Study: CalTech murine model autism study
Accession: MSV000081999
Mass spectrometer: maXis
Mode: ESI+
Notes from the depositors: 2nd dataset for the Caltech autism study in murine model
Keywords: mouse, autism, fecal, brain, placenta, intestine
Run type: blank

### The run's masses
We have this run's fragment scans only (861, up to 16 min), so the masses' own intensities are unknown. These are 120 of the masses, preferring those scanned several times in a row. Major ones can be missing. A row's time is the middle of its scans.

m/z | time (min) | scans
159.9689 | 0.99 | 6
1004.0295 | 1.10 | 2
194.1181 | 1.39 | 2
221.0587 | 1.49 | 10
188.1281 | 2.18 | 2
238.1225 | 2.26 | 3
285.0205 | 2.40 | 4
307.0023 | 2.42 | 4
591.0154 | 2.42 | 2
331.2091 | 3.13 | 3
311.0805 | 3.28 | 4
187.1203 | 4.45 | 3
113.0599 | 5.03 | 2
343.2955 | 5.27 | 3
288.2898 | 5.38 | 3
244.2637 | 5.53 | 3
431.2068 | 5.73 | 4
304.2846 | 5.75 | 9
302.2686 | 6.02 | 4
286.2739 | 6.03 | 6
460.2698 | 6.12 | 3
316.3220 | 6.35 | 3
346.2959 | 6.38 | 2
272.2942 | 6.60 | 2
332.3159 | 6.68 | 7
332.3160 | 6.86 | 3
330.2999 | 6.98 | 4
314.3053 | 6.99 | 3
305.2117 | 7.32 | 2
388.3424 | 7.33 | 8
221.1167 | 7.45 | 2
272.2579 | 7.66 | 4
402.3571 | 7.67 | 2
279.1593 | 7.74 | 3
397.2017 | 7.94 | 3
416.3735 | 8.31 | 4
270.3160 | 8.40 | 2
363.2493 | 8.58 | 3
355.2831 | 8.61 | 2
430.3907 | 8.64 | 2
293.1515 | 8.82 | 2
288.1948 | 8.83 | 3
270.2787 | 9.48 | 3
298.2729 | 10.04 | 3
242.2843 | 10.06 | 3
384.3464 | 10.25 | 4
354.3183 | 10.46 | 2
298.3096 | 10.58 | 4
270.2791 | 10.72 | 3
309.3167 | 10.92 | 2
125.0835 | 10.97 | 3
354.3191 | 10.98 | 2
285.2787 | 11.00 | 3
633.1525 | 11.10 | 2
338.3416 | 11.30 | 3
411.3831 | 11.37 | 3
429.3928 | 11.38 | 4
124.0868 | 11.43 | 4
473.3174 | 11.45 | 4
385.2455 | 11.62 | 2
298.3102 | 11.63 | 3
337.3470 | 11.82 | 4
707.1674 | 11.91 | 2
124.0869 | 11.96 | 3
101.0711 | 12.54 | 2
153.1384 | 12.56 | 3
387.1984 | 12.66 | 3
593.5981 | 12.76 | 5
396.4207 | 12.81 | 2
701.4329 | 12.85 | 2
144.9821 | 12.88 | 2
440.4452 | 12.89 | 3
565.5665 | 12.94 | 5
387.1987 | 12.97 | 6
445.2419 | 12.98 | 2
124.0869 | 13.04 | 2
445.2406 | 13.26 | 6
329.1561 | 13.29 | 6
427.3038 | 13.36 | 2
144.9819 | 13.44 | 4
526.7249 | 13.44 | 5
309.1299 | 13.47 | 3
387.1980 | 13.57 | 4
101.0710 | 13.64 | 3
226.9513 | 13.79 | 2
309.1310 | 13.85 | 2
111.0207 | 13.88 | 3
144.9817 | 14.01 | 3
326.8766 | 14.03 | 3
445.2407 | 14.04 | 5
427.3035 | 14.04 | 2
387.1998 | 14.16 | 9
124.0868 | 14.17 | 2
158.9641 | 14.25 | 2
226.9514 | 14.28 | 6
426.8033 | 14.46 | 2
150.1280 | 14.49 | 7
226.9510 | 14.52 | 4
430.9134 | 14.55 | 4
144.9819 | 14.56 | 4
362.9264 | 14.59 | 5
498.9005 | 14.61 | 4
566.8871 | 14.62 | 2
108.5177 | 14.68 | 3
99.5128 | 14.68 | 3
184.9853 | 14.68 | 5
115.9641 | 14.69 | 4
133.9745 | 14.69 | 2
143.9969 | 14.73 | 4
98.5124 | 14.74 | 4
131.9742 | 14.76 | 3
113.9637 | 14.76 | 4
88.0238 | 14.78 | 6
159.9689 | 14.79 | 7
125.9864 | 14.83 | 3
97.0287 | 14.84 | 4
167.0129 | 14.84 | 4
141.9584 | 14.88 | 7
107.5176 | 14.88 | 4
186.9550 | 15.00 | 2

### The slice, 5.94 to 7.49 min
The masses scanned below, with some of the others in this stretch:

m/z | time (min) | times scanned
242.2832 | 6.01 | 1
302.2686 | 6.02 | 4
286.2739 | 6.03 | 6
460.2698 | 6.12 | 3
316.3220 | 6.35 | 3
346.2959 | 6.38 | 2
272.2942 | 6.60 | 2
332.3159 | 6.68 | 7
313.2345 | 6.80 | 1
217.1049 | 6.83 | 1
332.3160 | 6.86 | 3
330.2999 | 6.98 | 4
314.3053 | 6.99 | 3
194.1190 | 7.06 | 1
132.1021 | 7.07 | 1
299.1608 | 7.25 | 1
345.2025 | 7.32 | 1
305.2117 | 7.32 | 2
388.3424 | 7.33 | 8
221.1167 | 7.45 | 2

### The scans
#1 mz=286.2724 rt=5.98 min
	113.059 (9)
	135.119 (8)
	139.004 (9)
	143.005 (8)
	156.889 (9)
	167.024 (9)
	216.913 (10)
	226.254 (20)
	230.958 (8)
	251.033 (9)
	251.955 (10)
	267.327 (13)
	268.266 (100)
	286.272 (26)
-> Ion formula C17H36NO2+; adduct and structure open. This scan alone may not settle the call.

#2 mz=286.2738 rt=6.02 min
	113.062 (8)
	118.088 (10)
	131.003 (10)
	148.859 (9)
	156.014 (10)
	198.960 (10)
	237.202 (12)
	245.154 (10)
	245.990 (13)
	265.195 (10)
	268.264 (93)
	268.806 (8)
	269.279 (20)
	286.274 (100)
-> Precursor loses H2O to 268.264. Best ion formula, uncertain: C17H36NO2+.

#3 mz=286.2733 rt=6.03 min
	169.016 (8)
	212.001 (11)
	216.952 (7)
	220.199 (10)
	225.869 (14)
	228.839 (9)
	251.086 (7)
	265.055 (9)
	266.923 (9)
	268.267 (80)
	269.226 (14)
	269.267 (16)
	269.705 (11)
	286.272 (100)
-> Ion formula C17H36NO2+; adduct and structure open. This scan alone may not settle the call.

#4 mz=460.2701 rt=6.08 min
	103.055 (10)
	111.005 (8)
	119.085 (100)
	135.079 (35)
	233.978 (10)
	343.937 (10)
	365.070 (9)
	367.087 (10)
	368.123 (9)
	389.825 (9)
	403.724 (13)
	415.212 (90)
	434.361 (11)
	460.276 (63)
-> Precursor loses C2H7N to 415.212. No formula scored well. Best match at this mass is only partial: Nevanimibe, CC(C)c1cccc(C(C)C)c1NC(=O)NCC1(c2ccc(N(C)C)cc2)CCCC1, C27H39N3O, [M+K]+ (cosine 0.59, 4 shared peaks).

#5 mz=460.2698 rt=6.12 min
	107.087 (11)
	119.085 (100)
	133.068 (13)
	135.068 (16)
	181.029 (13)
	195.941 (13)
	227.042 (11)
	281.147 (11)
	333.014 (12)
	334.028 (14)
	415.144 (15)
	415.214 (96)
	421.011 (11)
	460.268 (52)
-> Precursor loses C2H7N to 415.214. No formula scored well. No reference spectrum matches.

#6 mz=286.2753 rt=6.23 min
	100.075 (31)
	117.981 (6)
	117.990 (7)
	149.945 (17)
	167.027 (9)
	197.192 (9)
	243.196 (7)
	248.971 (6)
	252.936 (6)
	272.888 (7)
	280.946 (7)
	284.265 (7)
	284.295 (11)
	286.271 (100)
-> Ion formula C17H36NO2+; adduct and structure open. This scan alone may not settle the call.

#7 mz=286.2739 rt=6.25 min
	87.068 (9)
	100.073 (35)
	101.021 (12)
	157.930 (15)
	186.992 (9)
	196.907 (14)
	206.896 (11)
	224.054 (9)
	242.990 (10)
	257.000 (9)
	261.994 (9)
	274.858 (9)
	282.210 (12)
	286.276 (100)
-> Best ion formula, uncertain: C17H36NO2+. Much of the strong signal is not assigned to this ion.

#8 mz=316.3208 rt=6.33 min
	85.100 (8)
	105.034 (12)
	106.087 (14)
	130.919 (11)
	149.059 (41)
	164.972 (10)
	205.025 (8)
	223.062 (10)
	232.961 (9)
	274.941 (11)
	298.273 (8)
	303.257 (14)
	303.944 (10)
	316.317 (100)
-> Best ion formula, uncertain: C19H42NO2+.

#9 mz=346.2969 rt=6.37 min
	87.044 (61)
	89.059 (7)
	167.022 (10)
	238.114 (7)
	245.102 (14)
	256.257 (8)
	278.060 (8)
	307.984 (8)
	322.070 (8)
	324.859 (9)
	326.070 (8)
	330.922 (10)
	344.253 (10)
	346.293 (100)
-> No formula scored well. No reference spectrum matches.

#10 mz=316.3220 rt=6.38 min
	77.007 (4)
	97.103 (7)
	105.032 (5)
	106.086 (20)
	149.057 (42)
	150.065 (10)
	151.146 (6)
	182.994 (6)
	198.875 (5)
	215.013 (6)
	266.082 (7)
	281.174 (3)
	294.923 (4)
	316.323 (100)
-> Best ion formula, uncertain: C19H42NO2+. This scan alone may not settle the call.

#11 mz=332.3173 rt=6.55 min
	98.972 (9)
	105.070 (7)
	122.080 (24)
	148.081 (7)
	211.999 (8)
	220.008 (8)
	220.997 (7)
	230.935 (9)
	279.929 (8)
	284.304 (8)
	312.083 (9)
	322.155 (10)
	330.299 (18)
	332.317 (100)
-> Best ion formula, uncertain: C19H42NO3+. This scan alone may not settle the call.

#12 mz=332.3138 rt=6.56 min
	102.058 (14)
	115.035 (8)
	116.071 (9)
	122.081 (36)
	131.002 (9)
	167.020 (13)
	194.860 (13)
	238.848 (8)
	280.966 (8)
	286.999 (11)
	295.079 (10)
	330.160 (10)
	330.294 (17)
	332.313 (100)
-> Best ion formula, uncertain: C19H42NO3+. This scan alone may not settle the call.

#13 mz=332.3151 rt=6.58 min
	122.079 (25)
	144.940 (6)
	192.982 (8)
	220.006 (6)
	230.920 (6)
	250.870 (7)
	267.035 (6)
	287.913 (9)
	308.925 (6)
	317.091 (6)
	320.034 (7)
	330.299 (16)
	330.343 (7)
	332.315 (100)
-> Best ion formula, uncertain: C19H42NO3+. This scan alone may not settle the call.

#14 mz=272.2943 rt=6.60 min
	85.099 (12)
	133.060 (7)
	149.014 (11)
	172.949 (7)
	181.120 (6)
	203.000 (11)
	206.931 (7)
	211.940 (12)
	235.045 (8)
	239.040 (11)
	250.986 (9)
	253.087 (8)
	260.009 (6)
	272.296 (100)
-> Best ion formula, uncertain: C17H38NO+. This scan alone may not settle the call.

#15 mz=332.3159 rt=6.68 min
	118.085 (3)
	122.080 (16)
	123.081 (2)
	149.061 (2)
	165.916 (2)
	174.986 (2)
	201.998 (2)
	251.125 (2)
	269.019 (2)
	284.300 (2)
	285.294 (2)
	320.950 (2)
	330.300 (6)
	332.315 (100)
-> Best ion formula, uncertain: C19H42NO3+.

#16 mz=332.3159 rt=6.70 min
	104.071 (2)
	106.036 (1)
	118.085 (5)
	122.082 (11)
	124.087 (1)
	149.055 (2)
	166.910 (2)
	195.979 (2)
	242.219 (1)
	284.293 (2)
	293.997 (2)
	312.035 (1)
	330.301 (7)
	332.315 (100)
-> Fragment formulas: 122.082 C4H12NO3+, 118.085 C5H12NO2+, 104.071 C4H10NO2+. Best ion formula, uncertain: C19H42NO3+.

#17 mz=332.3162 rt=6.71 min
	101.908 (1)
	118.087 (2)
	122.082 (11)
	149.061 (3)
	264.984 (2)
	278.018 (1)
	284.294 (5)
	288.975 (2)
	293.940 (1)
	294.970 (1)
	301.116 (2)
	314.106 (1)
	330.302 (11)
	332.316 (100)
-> Fragments: 284.294 C18H38NO+, 122.082 C4H12NO3+, 118.087 C5H12NO2+. Best ion formula, uncertain: C19H42NO3+.

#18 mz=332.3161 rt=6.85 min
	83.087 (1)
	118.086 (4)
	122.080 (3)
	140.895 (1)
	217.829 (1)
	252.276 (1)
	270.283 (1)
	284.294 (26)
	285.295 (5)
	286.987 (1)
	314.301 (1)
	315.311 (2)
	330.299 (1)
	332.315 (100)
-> Best ion formula, uncertain: C19H42NO3+. This scan alone may not settle the call.

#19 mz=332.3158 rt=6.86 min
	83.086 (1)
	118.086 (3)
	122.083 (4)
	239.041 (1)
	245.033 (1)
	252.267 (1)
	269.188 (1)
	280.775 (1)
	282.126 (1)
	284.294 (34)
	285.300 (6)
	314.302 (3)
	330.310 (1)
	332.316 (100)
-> Best ion formula, uncertain: C19H42NO3+. This scan alone may not settle the call.

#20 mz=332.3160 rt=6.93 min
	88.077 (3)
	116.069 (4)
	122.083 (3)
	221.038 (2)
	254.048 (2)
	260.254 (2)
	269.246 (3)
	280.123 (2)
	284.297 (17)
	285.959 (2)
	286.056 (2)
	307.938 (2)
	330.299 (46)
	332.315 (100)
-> Assigned product ions: 269.246 C17H33O2+, 116.069 C5H10NO2+. Best ion formula, uncertain: C19H42NO3+.

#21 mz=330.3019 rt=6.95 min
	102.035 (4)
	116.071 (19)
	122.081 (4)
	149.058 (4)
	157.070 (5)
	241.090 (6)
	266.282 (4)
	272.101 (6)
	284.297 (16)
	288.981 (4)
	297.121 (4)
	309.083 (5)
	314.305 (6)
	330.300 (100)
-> Precursor loses CH2O2 to 284.297. Best ion formula, uncertain: C19H40NO3+. This scan alone may not settle the call.

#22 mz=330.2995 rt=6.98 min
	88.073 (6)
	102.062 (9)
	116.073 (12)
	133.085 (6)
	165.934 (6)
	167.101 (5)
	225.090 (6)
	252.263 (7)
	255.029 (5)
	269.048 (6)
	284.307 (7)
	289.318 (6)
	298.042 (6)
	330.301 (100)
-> Best ion formula, uncertain: C19H40NO3+. This scan alone may not settle the call.

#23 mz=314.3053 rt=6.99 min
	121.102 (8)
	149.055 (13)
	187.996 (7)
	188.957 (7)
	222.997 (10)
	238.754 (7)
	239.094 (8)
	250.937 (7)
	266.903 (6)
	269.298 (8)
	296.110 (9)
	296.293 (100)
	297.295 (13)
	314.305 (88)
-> Precursor loses H2O to 296.293. Assigned product ions: 296.293 C19H38NO+, 121.102 C9H13+. Best ion formula, uncertain: C19H40NO2+.

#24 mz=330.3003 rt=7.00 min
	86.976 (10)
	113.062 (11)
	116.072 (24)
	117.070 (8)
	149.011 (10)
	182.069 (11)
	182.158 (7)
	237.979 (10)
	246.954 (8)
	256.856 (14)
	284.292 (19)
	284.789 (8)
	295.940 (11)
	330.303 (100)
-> No formula scored well. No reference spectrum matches.

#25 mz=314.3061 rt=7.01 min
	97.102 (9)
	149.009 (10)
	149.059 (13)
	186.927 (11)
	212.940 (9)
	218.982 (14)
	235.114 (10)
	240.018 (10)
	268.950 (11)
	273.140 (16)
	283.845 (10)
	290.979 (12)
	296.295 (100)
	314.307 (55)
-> Precursor loses H2O to 296.295. Fragments: 296.295 C19H38NO+, 97.102 C7H13+. Best ion formula, uncertain: C19H40NO2+.

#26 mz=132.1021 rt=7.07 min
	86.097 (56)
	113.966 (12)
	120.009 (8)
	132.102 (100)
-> Ion C6H14NO2+, likely [M+H]+ of C6H13NO2; structure open. Class: Carboxylic acids and derivatives.
Chance of each structure for C6H13NO2 [M+H]+: Isoleucine, CCC(C)C(N)C(=O)O, p=26% | Leucine, CC(C)CC(N)C(=O)O, p=5% | something else, p=69%

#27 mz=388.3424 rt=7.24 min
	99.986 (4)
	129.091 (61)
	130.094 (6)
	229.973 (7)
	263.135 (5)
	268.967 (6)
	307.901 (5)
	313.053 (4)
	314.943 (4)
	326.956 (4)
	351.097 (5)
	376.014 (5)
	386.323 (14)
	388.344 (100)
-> Best ion formula, uncertain: C22H46NO4+.

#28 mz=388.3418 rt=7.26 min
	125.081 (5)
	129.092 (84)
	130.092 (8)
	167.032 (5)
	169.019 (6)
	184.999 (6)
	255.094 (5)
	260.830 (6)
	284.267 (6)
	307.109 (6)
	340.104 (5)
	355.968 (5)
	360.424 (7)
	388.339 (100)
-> Best ion formula, uncertain: C22H46NO4+.

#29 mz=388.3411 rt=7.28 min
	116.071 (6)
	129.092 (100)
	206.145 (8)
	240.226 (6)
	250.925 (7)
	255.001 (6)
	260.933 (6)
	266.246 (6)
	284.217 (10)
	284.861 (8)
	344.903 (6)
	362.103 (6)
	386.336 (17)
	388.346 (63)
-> No formula scored well. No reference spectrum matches.

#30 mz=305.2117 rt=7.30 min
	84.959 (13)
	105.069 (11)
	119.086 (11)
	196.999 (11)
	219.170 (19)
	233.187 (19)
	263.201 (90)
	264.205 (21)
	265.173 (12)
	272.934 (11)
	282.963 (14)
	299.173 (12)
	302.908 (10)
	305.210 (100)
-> Precursor loses C2H2O to 263.201. Peaks explained: 263.201 C17H27O2+, 119.086 C9H11+, 105.069 C8H9+. Best ion formula, uncertain: C19H29O3+.

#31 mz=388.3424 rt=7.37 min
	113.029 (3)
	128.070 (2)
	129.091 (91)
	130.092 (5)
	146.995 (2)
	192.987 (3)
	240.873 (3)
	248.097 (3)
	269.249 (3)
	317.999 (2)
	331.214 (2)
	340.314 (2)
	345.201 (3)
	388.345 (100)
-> Ranked ion formulas (unconfirmed): C22H46NO4+ 0.38. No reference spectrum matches.

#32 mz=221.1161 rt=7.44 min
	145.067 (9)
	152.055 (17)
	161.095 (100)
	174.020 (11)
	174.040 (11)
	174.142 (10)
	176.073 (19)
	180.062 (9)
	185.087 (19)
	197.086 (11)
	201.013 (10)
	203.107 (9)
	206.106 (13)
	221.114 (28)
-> Precursor loses C2H4O2 to 161.095. Best ion formula, uncertain: C13H17O3+. This scan alone may not settle the call.

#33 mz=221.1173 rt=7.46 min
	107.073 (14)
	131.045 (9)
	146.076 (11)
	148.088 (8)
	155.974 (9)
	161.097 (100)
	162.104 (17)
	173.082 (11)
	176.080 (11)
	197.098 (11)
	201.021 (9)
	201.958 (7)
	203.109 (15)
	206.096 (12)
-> Precursor loses C2H4O2 to 161.097. Best ion formula, uncertain: C13H17O3+.

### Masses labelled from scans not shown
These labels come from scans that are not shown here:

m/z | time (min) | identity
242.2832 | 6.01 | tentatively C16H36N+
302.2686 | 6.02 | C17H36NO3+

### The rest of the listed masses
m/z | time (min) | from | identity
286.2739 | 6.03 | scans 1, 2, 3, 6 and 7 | probably C17H36NO2+
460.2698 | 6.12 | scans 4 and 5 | no label
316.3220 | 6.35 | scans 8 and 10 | tentatively C19H42NO2+
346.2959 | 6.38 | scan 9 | no label
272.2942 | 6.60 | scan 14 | tentatively C17H38NO+
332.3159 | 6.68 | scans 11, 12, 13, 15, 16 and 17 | tentatively C19H42NO3+
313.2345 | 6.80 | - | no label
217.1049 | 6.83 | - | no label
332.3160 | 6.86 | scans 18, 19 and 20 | tentatively C19H42NO3+
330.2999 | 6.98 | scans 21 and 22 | tentatively C19H40NO3+
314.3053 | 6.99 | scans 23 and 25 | tentatively C19H40NO2+
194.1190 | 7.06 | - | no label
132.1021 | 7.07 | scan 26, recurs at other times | probably C6H13NO2 [M+H]+ (perhaps background, or a peak's tail)
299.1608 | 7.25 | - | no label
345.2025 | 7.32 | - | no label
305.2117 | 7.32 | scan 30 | tentatively C19H29O3+
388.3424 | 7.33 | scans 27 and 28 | tentatively C22H46NO4+
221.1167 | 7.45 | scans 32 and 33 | tentatively C13H17O3+